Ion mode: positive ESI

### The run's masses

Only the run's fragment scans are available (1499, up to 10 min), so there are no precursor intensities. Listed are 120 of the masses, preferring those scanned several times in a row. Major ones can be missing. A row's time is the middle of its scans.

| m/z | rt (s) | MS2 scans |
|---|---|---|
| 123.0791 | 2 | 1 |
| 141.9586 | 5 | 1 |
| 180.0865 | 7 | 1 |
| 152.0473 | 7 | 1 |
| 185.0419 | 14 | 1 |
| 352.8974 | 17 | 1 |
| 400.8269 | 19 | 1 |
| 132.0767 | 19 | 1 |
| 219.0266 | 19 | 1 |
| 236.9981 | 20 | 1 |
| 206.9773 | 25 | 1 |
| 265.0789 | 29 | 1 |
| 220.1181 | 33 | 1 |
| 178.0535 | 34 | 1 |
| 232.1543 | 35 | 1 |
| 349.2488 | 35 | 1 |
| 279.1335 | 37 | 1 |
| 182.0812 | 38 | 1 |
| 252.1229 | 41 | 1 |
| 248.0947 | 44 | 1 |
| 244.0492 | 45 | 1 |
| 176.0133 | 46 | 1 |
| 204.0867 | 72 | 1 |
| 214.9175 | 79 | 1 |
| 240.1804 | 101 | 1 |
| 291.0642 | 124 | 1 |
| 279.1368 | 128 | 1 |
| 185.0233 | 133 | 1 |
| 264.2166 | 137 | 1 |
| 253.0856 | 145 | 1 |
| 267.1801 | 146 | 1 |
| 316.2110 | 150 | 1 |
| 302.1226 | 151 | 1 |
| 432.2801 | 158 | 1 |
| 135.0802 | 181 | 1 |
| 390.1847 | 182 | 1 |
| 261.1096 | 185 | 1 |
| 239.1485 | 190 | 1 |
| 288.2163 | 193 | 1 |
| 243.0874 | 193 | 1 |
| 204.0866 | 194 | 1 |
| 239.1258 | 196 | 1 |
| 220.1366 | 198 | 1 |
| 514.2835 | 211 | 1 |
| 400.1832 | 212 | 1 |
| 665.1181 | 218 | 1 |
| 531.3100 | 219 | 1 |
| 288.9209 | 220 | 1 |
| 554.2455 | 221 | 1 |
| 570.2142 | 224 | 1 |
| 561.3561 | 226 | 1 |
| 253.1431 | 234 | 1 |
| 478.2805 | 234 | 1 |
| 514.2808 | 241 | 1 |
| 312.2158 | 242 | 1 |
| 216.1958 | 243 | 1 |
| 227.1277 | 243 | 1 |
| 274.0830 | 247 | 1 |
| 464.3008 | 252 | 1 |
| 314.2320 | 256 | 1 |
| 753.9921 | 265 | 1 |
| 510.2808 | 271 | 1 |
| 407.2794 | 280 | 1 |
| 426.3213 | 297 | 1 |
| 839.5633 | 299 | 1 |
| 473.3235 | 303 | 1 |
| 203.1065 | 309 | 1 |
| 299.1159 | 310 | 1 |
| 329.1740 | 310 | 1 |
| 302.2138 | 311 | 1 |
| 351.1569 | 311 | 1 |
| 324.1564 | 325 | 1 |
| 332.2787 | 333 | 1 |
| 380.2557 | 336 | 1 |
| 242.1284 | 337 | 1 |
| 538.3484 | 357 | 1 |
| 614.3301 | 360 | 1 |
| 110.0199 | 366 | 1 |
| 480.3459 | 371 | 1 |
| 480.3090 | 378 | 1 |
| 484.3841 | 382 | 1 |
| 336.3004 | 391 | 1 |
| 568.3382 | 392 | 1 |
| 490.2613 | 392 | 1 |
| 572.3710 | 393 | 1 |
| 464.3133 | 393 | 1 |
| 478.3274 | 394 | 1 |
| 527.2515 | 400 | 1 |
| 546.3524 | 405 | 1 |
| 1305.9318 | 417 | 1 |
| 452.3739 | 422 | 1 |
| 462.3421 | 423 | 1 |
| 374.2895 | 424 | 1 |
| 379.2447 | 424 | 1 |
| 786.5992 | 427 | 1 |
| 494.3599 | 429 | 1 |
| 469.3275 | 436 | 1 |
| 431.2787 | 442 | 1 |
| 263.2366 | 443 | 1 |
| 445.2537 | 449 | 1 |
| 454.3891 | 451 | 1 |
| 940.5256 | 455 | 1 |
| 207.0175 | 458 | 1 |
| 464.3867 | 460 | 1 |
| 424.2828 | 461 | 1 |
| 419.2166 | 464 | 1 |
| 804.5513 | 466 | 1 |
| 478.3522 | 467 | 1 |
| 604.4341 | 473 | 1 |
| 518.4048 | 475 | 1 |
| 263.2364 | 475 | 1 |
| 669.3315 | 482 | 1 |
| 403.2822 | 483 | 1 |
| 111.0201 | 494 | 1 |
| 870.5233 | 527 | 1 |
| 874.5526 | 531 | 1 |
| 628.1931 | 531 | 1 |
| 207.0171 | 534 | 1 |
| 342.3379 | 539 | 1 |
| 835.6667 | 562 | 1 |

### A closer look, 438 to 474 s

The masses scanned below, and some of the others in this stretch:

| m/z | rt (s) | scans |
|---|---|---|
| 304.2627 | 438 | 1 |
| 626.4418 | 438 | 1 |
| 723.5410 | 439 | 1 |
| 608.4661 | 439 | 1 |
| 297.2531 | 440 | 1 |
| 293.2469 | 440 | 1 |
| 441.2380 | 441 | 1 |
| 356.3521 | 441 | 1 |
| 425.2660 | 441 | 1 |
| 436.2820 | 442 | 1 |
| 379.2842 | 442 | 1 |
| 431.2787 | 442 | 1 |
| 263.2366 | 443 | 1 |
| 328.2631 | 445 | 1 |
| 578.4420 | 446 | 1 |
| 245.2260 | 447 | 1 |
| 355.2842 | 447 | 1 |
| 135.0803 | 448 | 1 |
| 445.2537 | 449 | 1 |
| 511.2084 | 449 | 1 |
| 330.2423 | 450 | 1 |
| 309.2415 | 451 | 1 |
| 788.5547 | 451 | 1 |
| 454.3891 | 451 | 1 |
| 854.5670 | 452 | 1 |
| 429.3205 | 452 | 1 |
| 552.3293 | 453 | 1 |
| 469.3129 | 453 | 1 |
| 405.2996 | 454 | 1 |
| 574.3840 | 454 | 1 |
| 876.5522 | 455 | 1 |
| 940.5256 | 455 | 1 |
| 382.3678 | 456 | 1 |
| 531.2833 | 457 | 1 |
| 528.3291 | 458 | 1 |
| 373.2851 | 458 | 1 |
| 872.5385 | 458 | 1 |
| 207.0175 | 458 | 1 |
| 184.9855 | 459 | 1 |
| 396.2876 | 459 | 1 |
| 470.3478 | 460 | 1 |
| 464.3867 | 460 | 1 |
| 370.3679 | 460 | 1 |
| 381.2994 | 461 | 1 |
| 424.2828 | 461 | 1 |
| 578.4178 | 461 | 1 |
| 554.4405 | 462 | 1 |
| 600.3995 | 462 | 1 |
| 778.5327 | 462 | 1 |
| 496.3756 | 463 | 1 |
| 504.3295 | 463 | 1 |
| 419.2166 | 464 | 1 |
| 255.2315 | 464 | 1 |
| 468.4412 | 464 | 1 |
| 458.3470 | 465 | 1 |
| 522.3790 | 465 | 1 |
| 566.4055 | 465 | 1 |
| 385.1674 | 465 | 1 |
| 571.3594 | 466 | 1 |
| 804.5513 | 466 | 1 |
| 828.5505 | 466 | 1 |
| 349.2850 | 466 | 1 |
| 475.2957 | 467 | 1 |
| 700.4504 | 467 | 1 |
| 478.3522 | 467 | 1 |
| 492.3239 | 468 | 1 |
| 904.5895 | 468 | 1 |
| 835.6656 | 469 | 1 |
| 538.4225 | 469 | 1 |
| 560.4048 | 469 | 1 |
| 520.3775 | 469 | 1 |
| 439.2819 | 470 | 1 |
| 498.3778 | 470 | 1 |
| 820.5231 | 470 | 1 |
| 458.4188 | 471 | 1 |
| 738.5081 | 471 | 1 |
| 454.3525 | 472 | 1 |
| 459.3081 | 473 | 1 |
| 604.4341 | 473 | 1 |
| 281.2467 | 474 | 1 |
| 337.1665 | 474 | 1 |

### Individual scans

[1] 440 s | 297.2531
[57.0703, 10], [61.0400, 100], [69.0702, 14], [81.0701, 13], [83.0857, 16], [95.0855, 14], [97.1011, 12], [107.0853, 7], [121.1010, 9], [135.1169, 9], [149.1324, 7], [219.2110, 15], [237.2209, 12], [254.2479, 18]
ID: Losses from the precursor: HNCO to 254.2479. Ranked ion formulas (unconfirmed): C17H33N2O2+ 0.58. If C17H33N2O2+: fragments: 254.2479 C16H32NO+, 237.2209 C16H29O+, 219.2110 C16H27+, 149.1324 C11H17+, 135.1169 C10H15+, 121.1010 C9H13+, 107.0853 C8H11+, 97.1011 C7H13+, 95.0855 C7H11+, 83.0857 C6H11+, 81.0701 C6H9+, 69.0702 C5H9+, 57.0703 C4H9+.

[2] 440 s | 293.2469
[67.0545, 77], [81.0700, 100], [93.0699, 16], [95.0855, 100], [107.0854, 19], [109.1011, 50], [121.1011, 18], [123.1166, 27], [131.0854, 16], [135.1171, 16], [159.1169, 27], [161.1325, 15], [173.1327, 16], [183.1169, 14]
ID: A weak lead: FA 18:3 methyl ester, C19H32O2, [M+H]+. (p = 0.83).
Fragment ions: m/z 67.0545 C5H7+; m/z 81.0700 C6H9+; m/z 93.0699 C7H9+; m/z 95.0855 C7H11+; m/z 107.0854 C8H11+; m/z 109.1011 C8H13+; m/z 121.1011 C9H13+; m/z 123.1166 C9H15+; m/z 131.0854 C10H11+; m/z 135.1171 C10H15+; m/z 159.1169 C12H15+; m/z 161.1325 C12H17+

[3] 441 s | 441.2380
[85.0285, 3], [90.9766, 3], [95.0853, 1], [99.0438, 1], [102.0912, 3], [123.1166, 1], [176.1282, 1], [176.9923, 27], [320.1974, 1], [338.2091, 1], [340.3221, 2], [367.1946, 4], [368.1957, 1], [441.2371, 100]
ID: [M+Na]+ of C21H39O6P; a weak lead is CPA(18:1(9Z)/0:0), CCCCCCCCC=CCCCCCCCC(=O)OCC1COP(=O)(O)O1 or something close to it. This scan alone may not settle the call. (p = 0.64).
Fragment ions: m/z 85.0285 C4H5O2+; m/z 95.0853 C7H11+; m/z 176.9923 C3H7NaO5P+; m/z 441.2371 precursor

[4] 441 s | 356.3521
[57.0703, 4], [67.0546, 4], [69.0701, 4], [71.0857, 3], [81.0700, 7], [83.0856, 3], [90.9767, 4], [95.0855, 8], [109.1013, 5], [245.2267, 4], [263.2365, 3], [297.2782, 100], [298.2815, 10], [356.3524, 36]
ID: [M]+ of C22H46NO2; a weak lead is 2-heptadecanoyloxyethyl(trimethyl)azanium, CCCCCCCCCCCCCCCCC(=O)OCC[N+](C)(C)C or something close to it. (p = 0.51).
Fragment ions: m/z 81.0700 C6H9+; m/z 95.0855 C7H11+; m/z 109.1013 C8H13+; m/z 297.2782 C19H37O2+ (loss of C3H9N); m/z 356.3524 precursor

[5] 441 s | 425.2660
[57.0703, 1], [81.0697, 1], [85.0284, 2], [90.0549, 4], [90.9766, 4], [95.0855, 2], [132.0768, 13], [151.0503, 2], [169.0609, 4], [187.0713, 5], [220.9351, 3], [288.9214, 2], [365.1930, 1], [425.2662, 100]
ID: Ion formula probably C20H42O7P+. This scan alone may not settle the call.

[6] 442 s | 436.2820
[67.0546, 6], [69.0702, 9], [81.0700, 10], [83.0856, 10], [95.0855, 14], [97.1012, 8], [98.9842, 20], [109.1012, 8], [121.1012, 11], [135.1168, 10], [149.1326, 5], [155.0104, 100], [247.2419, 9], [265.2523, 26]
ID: Comes out with scan 3, and the two masses fit one molecule, C21H39O6P, as [M+Na]+ there and [M+NH4]+ here. The ion is then C21H43NO6P+.
Fragment ions: m/z 67.0546 C5H7+; m/z 69.0702 C5H9+; m/z 81.0700 C6H9+; m/z 83.0856 C6H11+; m/z 95.0855 C7H11+; m/z 97.1012 C7H13+; m/z 98.9842 H4O4P+; m/z 109.1012 C8H13+; m/z 121.1012 C9H13+; m/z 135.1168 C10H15+; m/z 149.1326 C11H17+; m/z 155.0104 C3H8O5P+; m/z 247.2419 C18H31+; m/z 265.2523 C18H33O+

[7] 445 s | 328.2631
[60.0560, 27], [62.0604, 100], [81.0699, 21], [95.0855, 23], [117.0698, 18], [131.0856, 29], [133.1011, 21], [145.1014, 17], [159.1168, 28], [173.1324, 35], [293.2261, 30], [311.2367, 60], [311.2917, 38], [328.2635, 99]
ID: A weak lead: FA 22:6 amide, C22H33NO, [M+H]+. (p = 0.61).
Fragment ions: m/z 62.0604 C2H8NO+; m/z 81.0699 C6H9+; m/z 95.0855 C7H11+; m/z 117.0698 C9H9+; m/z 131.0856 C10H11+; m/z 133.1011 C10H13+; m/z 145.1014 C11H13+; m/z 159.1168 C12H15+; m/z 173.1324 C13H17+; m/z 293.2261 C22H29+ (loss of H2O + NH3); m/z 311.2367 C22H31O+ (loss of NH3); m/z 328.2635 precursor

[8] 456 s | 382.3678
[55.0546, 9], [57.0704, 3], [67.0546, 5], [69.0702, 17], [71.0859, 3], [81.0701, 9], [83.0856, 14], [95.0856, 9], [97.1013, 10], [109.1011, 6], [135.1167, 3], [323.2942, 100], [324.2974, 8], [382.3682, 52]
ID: Ion C24H48NO2+, likely [M]+ of C24H48NO2; structure open. (p = 0.93). Class: Organonitrogen compounds.
Fragment ions: m/z 55.0546 C4H7+; m/z 67.0546 C5H7+; m/z 69.0702 C5H9+; m/z 81.0701 C6H9+; m/z 83.0856 C6H11+; m/z 95.0856 C7H11+; m/z 97.1013 C7H13+; m/z 109.1011 C8H13+; m/z 323.2942 C21H39O2+ (loss of C3H9N); m/z 382.3682 precursor

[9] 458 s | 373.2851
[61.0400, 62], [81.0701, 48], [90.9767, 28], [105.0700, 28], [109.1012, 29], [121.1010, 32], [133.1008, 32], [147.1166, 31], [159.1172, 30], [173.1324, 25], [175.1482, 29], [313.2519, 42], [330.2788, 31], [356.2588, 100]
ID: Ion C23H37N2O2+, likely [M+H]+ of C23H36N2O2; structure open. (p = 0.82).
Fragment ions: m/z 81.0701 C6H9+; m/z 105.0700 C8H9+; m/z 109.1012 C8H13+; m/z 121.1010 C9H13+; m/z 133.1008 C10H13+; m/z 147.1166 C11H15+; m/z 159.1172 C12H15+; m/z 173.1324 C13H17+; m/z 175.1482 C13H19+; m/z 313.2519 C22H33O+ (loss of CH4N2O); m/z 330.2788 C22H36NO+ (loss of HNCO); m/z 356.2588 C23H34NO2+ (loss of NH3)
Possible structures for C23H36N2O2 [M+H]+ (probability): CCC=CCC=CCC=CCC=CCC=CCCCCCC(=O)NC(N)=O (in silico) 0.17; CC12C=CCC1C1CCC3CCCC(C(C)(C=O)NC(N)=O)C3(C)C1CC2 0.11; other 0.72

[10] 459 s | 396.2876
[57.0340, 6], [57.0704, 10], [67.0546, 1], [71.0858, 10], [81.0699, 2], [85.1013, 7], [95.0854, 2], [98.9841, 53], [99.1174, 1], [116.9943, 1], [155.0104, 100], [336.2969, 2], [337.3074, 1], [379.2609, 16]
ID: Composition C19H43NO5P+; not identified further. (p = 0.98).
Fragment ions: m/z 57.0340 C3H5O+; m/z 57.0704 C4H9+; m/z 71.0858 C5H11+; m/z 85.1013 C6H13+; m/z 98.9841 H4O4P+; m/z 155.0104 C3H8O5P+; m/z 379.2609 C19H40O5P+ (loss of NH3)
Possible structures for C19H39O5P [M+NH4]+ (probability): CCCCCCCCCCCCCCCCOCC1COP(=O)(O)O1 0.18; other 0.82

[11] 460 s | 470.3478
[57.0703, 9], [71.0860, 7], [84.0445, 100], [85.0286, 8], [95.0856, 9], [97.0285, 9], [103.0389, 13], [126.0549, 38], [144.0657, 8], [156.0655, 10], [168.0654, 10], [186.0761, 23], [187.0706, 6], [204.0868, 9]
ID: Composition C26H48NO6+; not identified further. (p = 0.94).
Fragment ions: m/z 57.0703 C4H9+; m/z 71.0860 C5H11+; m/z 84.0445 C4H6NO+; m/z 85.0286 C4H5O2+; m/z 95.0856 C7H11+; m/z 97.0285 C5H5O2+; m/z 103.0389 C4H7O3+; m/z 126.0549 C6H8NO2+; m/z 144.0657 C6H10NO3+; m/z 156.0655 C7H10NO3+; m/z 168.0654 C8H10NO3+; m/z 186.0761 C8H12NO4+; m/z 204.0868 C8H14NO5+

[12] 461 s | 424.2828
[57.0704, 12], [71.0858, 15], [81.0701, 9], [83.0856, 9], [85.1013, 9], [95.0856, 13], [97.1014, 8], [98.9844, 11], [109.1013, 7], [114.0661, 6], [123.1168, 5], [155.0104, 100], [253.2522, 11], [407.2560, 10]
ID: A weak lead: FA 16:1 amide of phenylalanine, C25H39NO3, [M+Na]+. Another ion of the same compound would help confirm this. (p = 0.56).
Fragment ions: m/z 57.0704 C4H9+; m/z 71.0858 C5H11+; m/z 81.0701 C6H9+; m/z 83.0856 C6H11+; m/z 85.1013 C6H13+; m/z 95.0856 C7H11+; m/z 97.1014 C7H13+; m/z 109.1013 C8H13+; m/z 123.1168 C9H15+; m/z 253.2522 C17H33O+; m/z 407.2560 C25H36NaO3+ (loss of NH3)

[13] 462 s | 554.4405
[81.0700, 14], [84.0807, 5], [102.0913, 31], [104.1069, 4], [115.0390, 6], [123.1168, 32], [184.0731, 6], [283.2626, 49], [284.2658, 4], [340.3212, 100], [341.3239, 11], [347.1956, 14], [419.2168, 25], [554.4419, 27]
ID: Composition C32H60NO6+; not identified further. (p = 0.96). Class: Fatty Acyls.
Fragment ions: m/z 81.0700 C6H9+; m/z 84.0807 C5H10N+; m/z 102.0913 C5H12NO+; m/z 104.1069 C5H14NO+; m/z 115.0390 C5H7O3+; m/z 123.1168 C9H15+; m/z 283.2626 C18H35O2+; m/z 340.3212 C21H42NO2+; m/z 554.4419 precursor

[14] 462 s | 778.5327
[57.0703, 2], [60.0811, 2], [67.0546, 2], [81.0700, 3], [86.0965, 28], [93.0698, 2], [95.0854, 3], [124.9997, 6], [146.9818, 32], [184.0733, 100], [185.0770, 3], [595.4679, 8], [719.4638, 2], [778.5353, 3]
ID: Composition C42H78NNaO8P+; not identified further. (p = 0.97). Class: Glycerophospholipids.
Fragment ions: m/z 86.0965 C5H12N+; m/z 146.9818 C2H5NaO4P+; m/z 778.5353 precursor

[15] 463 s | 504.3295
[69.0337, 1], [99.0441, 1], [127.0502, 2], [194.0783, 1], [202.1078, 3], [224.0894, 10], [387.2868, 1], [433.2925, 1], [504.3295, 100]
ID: Ion C27H47NNaO6+, likely [M+Na]+ of C27H47NO6; structure open. (p = 0.90).
Fragment ions: m/z 69.0337 C4H5O+; m/z 99.0441 C5H7O2+; m/z 194.0783 C8H13NNaO3+; m/z 202.1078 C9H16NO4+; m/z 224.0894 C9H15NNaO4+; m/z 387.2868 C23H40NaO3+; m/z 433.2925 C24H42NaO5+ (loss of C3H5NO); m/z 504.3295 precursor

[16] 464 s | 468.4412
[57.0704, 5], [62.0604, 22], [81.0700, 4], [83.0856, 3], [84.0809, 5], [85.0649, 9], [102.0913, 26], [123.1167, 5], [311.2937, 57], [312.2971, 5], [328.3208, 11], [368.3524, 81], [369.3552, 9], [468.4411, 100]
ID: [M+H]+ of C29H57NO3; probably CCCCCCCCCCCCCCCCCC(=O)OCCN1C(C)(C)CC(O)CC1(C)C or a near isomer. (p = 0.72). Class: Fatty Acyls.
Fragment ions: m/z 57.0704 C4H9+; m/z 62.0604 C2H8NO+; m/z 81.0700 C6H9+; m/z 84.0809 C5H10N+; m/z 85.0649 C5H9O+; m/z 102.0913 C5H12NO+; m/z 123.1167 C9H15+; m/z 311.2937 C20H39O2+; m/z 328.3208 C20H42NO2+; m/z 368.3524 C23H46NO2+; m/z 468.4411 precursor

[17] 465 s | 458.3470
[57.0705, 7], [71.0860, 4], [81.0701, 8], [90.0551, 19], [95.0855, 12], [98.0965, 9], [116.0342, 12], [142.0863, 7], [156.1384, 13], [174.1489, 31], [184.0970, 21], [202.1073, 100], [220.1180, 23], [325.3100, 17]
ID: Ion C25H48NO6+, likely [M+H]+ of C25H47NO6; structure open. (p = 0.95).
Fragment ions: m/z 57.0705 C4H9+; m/z 81.0701 C6H9+; m/z 90.0551 C3H8NO2+; m/z 95.0855 C7H11+; m/z 98.0965 C6H12N+; m/z 116.0342 C4H6NO3+; m/z 142.0863 C7H12NO2+; m/z 156.1384 C9H18NO+; m/z 174.1489 C9H20NO2+; m/z 184.0970 C9H14NO3+; m/z 202.1073 C9H16NO4+; m/z 220.1180 C9H18NO5+; m/z 325.3100 C21H41O2+
Possible structures for C25H47NO6 [M+H]+ (probability): CCCCCCCCCCCCCCCC(=O)OCC(C)(C)C(O)C(=O)NCCC(=O)O 0.46; other 0.54

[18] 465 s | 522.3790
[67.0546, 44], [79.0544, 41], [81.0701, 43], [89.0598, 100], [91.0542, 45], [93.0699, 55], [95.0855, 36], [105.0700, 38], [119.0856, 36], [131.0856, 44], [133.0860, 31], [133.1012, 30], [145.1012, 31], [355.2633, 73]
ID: Ion C30H52NO6+, likely [M+NH4]+ of C30H48O6; structure open. (p = 0.87).
Fragment ions: m/z 67.0546 C5H7+; m/z 79.0544 C6H7+; m/z 81.0701 C6H9+; m/z 91.0542 C7H7+; m/z 93.0699 C7H9+; m/z 95.0855 C7H11+; m/z 105.0700 C8H9+; m/z 119.0856 C9H11+; m/z 131.0856 C10H11+; m/z 133.1012 C10H13+; m/z 145.1012 C11H13+

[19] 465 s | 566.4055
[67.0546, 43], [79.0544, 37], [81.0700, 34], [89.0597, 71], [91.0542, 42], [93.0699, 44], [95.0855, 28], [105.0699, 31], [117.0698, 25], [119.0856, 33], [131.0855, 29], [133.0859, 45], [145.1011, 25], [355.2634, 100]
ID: Ion C32H56NO7+, likely [M+NH4]+ of C32H52O7; structure open. (p = 0.88).
Fragment ions: m/z 67.0546 C5H7+; m/z 79.0544 C6H7+; m/z 81.0700 C6H9+; m/z 91.0542 C7H7+; m/z 93.0699 C7H9+; m/z 95.0855 C7H11+; m/z 105.0699 C8H9+; m/z 117.0698 C9H9+; m/z 119.0856 C9H11+; m/z 131.0855 C10H11+; m/z 145.1011 C11H13+

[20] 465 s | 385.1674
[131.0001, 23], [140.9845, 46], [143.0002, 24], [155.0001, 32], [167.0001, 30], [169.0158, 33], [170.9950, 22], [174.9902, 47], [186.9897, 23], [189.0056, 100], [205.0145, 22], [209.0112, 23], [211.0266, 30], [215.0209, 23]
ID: Reads as nickel adduct ion (NiC14H35N2O4S+). (p = 0.56)

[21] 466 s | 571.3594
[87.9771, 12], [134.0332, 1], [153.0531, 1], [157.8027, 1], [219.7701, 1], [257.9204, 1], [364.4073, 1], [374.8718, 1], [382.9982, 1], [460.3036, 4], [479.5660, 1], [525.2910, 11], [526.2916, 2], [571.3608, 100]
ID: Comes out with scan 19, and together they fit one molecule, C32H52O7, as [M+NH4]+ there and [M+Na]+ here. So this ion is probably C32H52NaO7+.

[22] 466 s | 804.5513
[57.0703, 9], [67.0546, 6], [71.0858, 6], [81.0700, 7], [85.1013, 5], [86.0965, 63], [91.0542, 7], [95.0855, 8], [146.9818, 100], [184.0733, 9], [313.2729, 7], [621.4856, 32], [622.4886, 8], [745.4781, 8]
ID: A weak lead: PC 36:4, C44H80NO8P, [M+Na]+. (p = 0.59).
Fragment ions: m/z 57.0703 C4H9+; m/z 67.0546 C5H7+; m/z 71.0858 C5H11+; m/z 81.0700 C6H9+; m/z 85.1013 C6H13+; m/z 86.0965 C5H12N+; m/z 91.0542 C7H7+; m/z 95.0855 C7H11+; m/z 146.9818 C2H5NaO4P+; m/z 313.2729 C19H37O3+; m/z 745.4781 C41H71NaO8P+ (loss of C3H9N)

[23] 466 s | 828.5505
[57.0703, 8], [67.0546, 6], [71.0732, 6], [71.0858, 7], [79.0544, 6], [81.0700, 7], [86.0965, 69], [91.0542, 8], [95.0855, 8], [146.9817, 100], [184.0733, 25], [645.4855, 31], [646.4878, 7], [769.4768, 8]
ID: Ion C46H80NNaO8P+, likely [M+Na]+ of C46H80NO8P; structure open. (p = 0.84). Class: Glycerophospholipids.
Fragment ions: m/z 57.0703 C4H9+; m/z 67.0546 C5H7+; m/z 71.0858 C5H11+; m/z 79.0544 C6H7+; m/z 81.0700 C6H9+; m/z 86.0965 C5H12N+; m/z 91.0542 C7H7+; m/z 95.0855 C7H11+; m/z 146.9817 C2H5NaO4P+; m/z 769.4768 C43H71NaO8P+ (loss of C3H9N)

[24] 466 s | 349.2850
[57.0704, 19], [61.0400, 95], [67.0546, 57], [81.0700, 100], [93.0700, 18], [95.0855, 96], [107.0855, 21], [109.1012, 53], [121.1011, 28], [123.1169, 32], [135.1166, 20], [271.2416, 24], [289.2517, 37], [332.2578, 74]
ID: Composition C21H37N2O2+; not identified further. (p = 0.94).
Fragment ions: m/z 57.0704 C4H9+; m/z 67.0546 C5H7+; m/z 81.0700 C6H9+; m/z 93.0700 C7H9+; m/z 95.0855 C7H11+; m/z 107.0855 C8H11+; m/z 109.1012 C8H13+; m/z 121.1011 C9H13+; m/z 123.1169 C9H15+; m/z 135.1166 C10H15+; m/z 271.2416 C20H31+ (loss of CH6N2O2); m/z 289.2517 C20H33O+ (loss of CH4N2O); m/z 332.2578 C21H34NO2+ (loss of NH3)

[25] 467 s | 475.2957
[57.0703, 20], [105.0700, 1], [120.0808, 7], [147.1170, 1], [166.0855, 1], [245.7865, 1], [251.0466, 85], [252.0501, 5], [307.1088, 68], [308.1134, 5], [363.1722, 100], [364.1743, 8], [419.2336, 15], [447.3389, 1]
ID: Ion C28H44O4P+, likely [M+H]+ of C28H43O4P; structure open. (p = 0.89). Class: Organic phosphoric acids and derivatives.
Fragment ions: m/z 57.0703 C4H9+; m/z 251.0466 C12H12O4P+; m/z 307.1088 C16H20O4P+; m/z 363.1722 C20H28O4P+; m/z 419.2336 C24H36O4P+ (loss of C4H8)

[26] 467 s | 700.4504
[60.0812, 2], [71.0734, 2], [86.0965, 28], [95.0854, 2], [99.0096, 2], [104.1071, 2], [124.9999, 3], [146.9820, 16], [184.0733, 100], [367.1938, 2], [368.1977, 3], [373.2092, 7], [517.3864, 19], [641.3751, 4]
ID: Ion formula probably C35H68NNaO9P+. (p = 0.62).
Fragment ions: m/z 86.0965 C5H12N+; m/z 146.9820 C2H5NaO4P+

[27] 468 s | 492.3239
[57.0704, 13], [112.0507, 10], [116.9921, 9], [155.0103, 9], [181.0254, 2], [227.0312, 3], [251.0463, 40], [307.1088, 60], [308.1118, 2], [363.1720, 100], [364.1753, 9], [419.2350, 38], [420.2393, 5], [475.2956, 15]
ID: Appears at about the same time as scan 25, and the two masses fit one molecule, C28H43O4P, as [M+H]+ there and [M+NH4]+ here. Tentatively bis(2,4-ditert-butylphenyl) hydrogen phosphate, CC(C)(C)c1ccc(OP(=O)(O)Oc2ccc(C(C)(C)C)cc2C(C)(C)C)c(C(C)(C)C)c1 (C28H43O4P, [M+NH4]+). (p = 0.63). Class: Organic phosphoric acids and derivatives.
Fragment ions: m/z 57.0704 C4H9+; m/z 251.0463 C12H12O4P+; m/z 307.1088 C16H20O4P+; m/z 363.1720 C20H28O4P+; m/z 419.2350 C24H36O4P+ (loss of C4H11N); m/z 475.2956 C28H44O4P+ (loss of NH3)
Possible structures for C28H43O4P [M+NH4]+ (probability): bis(2,4-ditert-butylphenyl) hydrogen phosphate, CC(C)(C)c1ccc(OP(=O)(O)Oc2ccc(C(C)(C)C)cc2C(C)(C)C)c(C(C)(C)C)c1 0.63; bis(2,6-ditert-butylphenyl) hydrogen phosphate, CC(C)(C)c1cccc(C(C)(C)C)c1OP(=O)(O)Oc1c(C(C)(C)C)cccc1C(C)(C)C 0.04; bis(3,5-ditert-butylphenyl) hydrogen phosphate, CC(C)(C)c1cc(OP(=O)(O)Oc2cc(C(C)(C)C)cc(C(C)(C)C)c2)cc(C(C)(C)C)c1 0.03; other 0.30

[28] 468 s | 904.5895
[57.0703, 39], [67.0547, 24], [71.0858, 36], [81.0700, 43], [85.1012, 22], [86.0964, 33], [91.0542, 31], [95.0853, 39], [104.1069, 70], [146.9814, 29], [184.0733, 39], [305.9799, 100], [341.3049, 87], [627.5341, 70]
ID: Ion formula probably C47H87NO13P+. Another ion of the same compound would help confirm this. (p = 0.86).
Fragment ions: m/z 57.0703 C4H9+; m/z 67.0547 C5H7+; m/z 71.0858 C5H11+; m/z 81.0700 C6H9+; m/z 85.1012 C6H13+; m/z 91.0542 C7H7+; m/z 95.0853 C7H11+; m/z 184.0733 C5H15NO4P+; m/z 341.3049 C21H41O3+; m/z 627.5341 C41H71O4+

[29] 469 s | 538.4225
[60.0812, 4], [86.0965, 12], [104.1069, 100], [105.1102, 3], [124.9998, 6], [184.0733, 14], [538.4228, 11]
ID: Ion C28H61NO6P+, likely [M+H]+ of C28H60NO6P; structure open. (p = 0.88). Class: Glycerophospholipids.
Fragment ions: m/z 60.0812 C3H10N+; m/z 86.0965 C5H12N+; m/z 104.1069 C5H14NO+; m/z 124.9998 C2H6O4P+; m/z 184.0733 C5H15NO4P+; m/z 538.4228 precursor

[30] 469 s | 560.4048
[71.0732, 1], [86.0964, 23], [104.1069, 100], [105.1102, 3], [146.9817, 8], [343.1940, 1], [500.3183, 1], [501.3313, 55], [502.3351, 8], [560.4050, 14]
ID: Comes out with scan 29, and the two masses fit one molecule, C28H60NO6P, as [M+H]+ there and [M+Na]+ here. Probably LPC O-20:0, C28H60NO6P, as [M+Na]+. (p = 0.78).
Fragment ions: m/z 86.0964 C5H12N+; m/z 104.1069 C5H14NO+; m/z 146.9817 C2H5NaO4P+; m/z 501.3313 C25H51NaO6P+ (loss of C3H9N); m/z 560.4050 precursor

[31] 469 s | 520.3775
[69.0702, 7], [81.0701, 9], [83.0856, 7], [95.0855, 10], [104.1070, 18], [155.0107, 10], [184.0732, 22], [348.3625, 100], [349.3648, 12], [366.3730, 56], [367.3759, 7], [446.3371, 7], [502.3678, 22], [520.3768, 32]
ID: Ion C27H55NO6P+, likely [M+H]+ of C27H54NO6P; structure open. (p = 0.82). Class: Glycerophospholipids.
Fragment ions: m/z 69.0702 C5H9+; m/z 81.0701 C6H9+; m/z 83.0856 C6H11+; m/z 95.0855 C7H11+; m/z 104.1070 C5H14NO+; m/z 155.0107 C3H8O5P+; m/z 184.0732 C5H15NO4P+; m/z 348.3625 C24H46N+; m/z 366.3730 C24H48NO+; m/z 502.3678 C27H53NO5P+ (loss of H2O); m/z 520.3768 precursor

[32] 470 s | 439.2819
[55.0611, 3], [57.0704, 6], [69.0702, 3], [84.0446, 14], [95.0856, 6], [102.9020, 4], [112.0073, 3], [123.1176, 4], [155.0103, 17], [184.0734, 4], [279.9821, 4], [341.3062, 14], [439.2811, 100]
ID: Probably LPA 18:0, C21H43O7P, as [M+H]+. (p = 0.73).
Fragment ions: m/z 57.0704 C4H9+; m/z 69.0702 C5H9+; m/z 95.0856 C7H11+; m/z 123.1176 C9H15+; m/z 155.0103 C3H8O5P+; m/z 341.3062 C21H41O3+ (loss of H3PO4); m/z 439.2811 precursor

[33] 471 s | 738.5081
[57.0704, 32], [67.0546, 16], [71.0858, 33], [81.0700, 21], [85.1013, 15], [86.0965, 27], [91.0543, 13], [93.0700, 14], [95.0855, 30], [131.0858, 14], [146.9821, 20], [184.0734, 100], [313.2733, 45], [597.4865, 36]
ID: Composition C41H73NO8P+; not identified further. (p = 1.00). Class: Glycerophospholipids.
Fragment ions: m/z 57.0704 C4H9+; m/z 67.0546 C5H7+; m/z 71.0858 C5H11+; m/z 81.0700 C6H9+; m/z 85.1013 C6H13+; m/z 86.0965 C5H12N+; m/z 91.0543 C7H7+; m/z 93.0700 C7H9+; m/z 95.0855 C7H11+; m/z 131.0858 C10H11+; m/z 184.0734 C5H15NO4P+; m/z 313.2733 C19H37O3+

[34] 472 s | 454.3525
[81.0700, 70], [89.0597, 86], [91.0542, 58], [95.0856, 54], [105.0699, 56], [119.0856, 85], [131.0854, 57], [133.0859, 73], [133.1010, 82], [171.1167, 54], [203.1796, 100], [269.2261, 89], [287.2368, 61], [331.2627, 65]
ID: Ion C26H48NO5+, likely [M+NH4]+ of C26H44O5; structure open. (p = 0.97).
Fragment ions: m/z 81.0700 C6H9+; m/z 91.0542 C7H7+; m/z 95.0856 C7H11+; m/z 105.0699 C8H9+; m/z 119.0856 C9H11+; m/z 131.0854 C10H11+; m/z 133.1010 C10H13+; m/z 171.1167 C13H15+; m/z 203.1796 C15H23+
Possible structures for C26H44O5 [M+NH4]+ (probability): CCCCCC=CCC=CCC=CCC=CCCCC(=O)OCCOCCOCCO (in silico) 0.16; other 0.84

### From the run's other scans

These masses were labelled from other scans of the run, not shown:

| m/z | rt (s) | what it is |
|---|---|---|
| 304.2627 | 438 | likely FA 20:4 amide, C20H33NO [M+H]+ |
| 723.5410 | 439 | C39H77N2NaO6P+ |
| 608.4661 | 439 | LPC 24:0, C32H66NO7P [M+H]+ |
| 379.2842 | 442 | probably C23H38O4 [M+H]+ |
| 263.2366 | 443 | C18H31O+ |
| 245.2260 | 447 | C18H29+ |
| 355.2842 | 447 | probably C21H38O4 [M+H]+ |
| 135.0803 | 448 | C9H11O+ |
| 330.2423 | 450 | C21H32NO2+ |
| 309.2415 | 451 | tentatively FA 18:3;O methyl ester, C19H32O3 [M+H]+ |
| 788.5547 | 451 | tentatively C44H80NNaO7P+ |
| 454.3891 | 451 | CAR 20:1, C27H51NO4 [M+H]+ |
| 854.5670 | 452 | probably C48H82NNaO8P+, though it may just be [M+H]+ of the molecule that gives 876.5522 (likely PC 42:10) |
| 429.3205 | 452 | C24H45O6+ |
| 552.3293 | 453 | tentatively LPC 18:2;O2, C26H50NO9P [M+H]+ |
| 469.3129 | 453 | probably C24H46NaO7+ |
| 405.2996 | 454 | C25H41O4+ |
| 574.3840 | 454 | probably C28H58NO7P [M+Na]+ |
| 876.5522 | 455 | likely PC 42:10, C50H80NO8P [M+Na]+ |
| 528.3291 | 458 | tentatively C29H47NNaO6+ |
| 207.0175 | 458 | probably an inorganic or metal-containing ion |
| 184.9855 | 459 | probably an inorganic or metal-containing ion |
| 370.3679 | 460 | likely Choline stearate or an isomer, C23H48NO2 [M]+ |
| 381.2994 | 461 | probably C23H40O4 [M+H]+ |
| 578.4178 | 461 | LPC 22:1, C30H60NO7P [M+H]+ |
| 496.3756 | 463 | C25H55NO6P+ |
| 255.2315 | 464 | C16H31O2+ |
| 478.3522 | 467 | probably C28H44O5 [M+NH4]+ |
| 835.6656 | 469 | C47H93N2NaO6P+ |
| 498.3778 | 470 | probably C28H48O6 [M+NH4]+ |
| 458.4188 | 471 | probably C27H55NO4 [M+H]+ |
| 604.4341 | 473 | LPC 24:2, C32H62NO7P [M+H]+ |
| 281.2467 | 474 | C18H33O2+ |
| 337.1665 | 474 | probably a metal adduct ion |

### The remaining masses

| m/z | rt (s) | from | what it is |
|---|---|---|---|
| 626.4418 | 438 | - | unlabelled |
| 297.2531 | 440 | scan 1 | unlabelled |
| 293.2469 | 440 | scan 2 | tentatively FA 18:3 methyl ester, C19H32O2 [M+H]+ |
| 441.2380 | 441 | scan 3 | tentatively CPA(18:1(9Z)/0:0) or an isomer, C21H39O6P [M+Na]+ |
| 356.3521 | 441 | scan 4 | tentatively 2-heptadecanoyloxyethyl(trimethyl)azanium or an isomer, C22H46NO2 [M]+ |
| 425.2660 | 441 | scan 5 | tentatively C20H42O7P+ |
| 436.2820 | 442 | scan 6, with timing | probably [M+NH4]+ of the molecule that gives 441.2380 (tentatively CPA(18:1(9Z)/0:0) or an isomer) |
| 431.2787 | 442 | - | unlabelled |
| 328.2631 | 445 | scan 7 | tentatively FA 22:6 amide, C22H33NO [M+H]+ |
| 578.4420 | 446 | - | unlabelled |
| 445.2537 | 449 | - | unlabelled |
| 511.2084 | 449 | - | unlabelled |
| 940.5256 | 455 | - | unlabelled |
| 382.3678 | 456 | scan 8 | probably C24H48NO2 [M]+ |
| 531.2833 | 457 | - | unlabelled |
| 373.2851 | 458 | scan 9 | probably C23H36N2O2 [M+H]+ |
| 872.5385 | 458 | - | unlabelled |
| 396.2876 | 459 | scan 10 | C19H43NO5P+ |
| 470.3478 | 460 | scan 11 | C26H48NO6+ |
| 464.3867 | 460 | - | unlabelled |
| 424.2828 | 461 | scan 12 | tentatively FA 16:1 amide of phenylalanine, C25H39NO3 [M+Na]+ |
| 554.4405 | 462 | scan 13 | C32H60NO6+ |
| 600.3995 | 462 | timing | probably [M+Na]+ of the molecule that gives 578.4178 (LPC 22:1) |
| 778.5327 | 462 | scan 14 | C42H78NNaO8P+ |
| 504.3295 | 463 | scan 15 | probably C27H47NO6 [M+Na]+ |
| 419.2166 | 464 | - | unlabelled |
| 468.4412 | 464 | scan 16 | likely CCCCCCCCCCCCCCCCCC(=O)OCCN1C(C)(C)CC(O)CC1(C)C or an isomer, C29H57NO3 [M+H]+, usually a lab contaminant |
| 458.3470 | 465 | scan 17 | probably C25H47NO6 [M+H]+ |
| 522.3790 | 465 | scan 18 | probably C30H48O6 [M+NH4]+ |
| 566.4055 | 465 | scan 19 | probably C32H52O7 [M+NH4]+ |
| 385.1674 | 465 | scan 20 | probably a nickel adduct ion |
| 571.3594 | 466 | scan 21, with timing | probably [M+Na]+ of the molecule that gives 566.4055 (C32H52O7) |
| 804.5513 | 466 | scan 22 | tentatively PC 36:4, C44H80NO8P [M+Na]+ |
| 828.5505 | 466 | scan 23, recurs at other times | probably C46H80NO8P [M+Na]+ (perhaps background, or a peak's tail) |
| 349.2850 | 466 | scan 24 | C21H37N2O2+ |
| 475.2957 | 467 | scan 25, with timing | probably [M+H]+ of the molecule that gives 492.3239 (C28H43O4P), usually a lab contaminant |
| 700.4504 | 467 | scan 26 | tentatively C35H68NNaO9P+ |
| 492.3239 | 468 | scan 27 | tentatively bis(2,4-ditert-butylphenyl) hydrogen phosphate, C28H43O4P [M+NH4]+, usually a lab contaminant |
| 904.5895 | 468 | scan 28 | tentatively C47H87NO13P+ |
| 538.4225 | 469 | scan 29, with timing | probably [M+H]+ of the molecule that gives 560.4048 (likely LPC O-20:0) |
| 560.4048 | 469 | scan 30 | likely LPC O-20:0, C28H60NO6P [M+Na]+ |
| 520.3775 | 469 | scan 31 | probably C27H54NO6P [M+H]+ |
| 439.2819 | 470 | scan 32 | likely LPA 18:0, C21H43O7P [M+H]+ |
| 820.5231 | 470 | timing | probably [M+K]+ of the molecule that gives 804.5513 (tentatively PC 36:4) |
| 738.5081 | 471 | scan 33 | C41H73NO8P+ |
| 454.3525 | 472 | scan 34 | probably C26H44O5 [M+NH4]+ |
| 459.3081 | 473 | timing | probably [M+Na]+ of the molecule that gives 454.3525 (C26H44O5) |

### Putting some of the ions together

- At 441 s, 2 masses probably come from one molecule, tentatively CPA(18:1(9Z)/0:0) or an isomer (C21H39O6P): 441.2380 [M+Na]+ and 436.2820 [M+NH4]+.
- At 461 s, 2 masses probably come from one molecule, LPC 22:1 (C30H60NO7P): 578.4178 [M+H]+ and 600.3995 [M+Na]+.
- At 465 s, 2 masses probably come from one molecule, C32H52O7: 566.4055 [M+NH4]+ and 571.3594 [M+Na]+.
- At 466 s, 2 masses probably come from one molecule, tentatively PC 36:4 (C44H80NO8P): 804.5513 [M+Na]+ and 820.5231 [M+K]+.
- At 468 s, 2 masses probably come from one molecule, tentatively bis(2,4-ditert-butylphenyl) hydrogen phosphate (C28H43O4P), usually a lab contaminant: 492.3239 [M+NH4]+ and 475.2957 [M+H]+.
- At 469 s, 2 masses probably come from one molecule, likely LPC O-20:0 (C28H60NO6P): 560.4048 [M+Na]+ and 538.4225 [M+H]+.
- At 472 s, 2 masses probably come from one molecule, C26H44O5: 454.3525 [M+NH4]+ and 459.3081 [M+Na]+.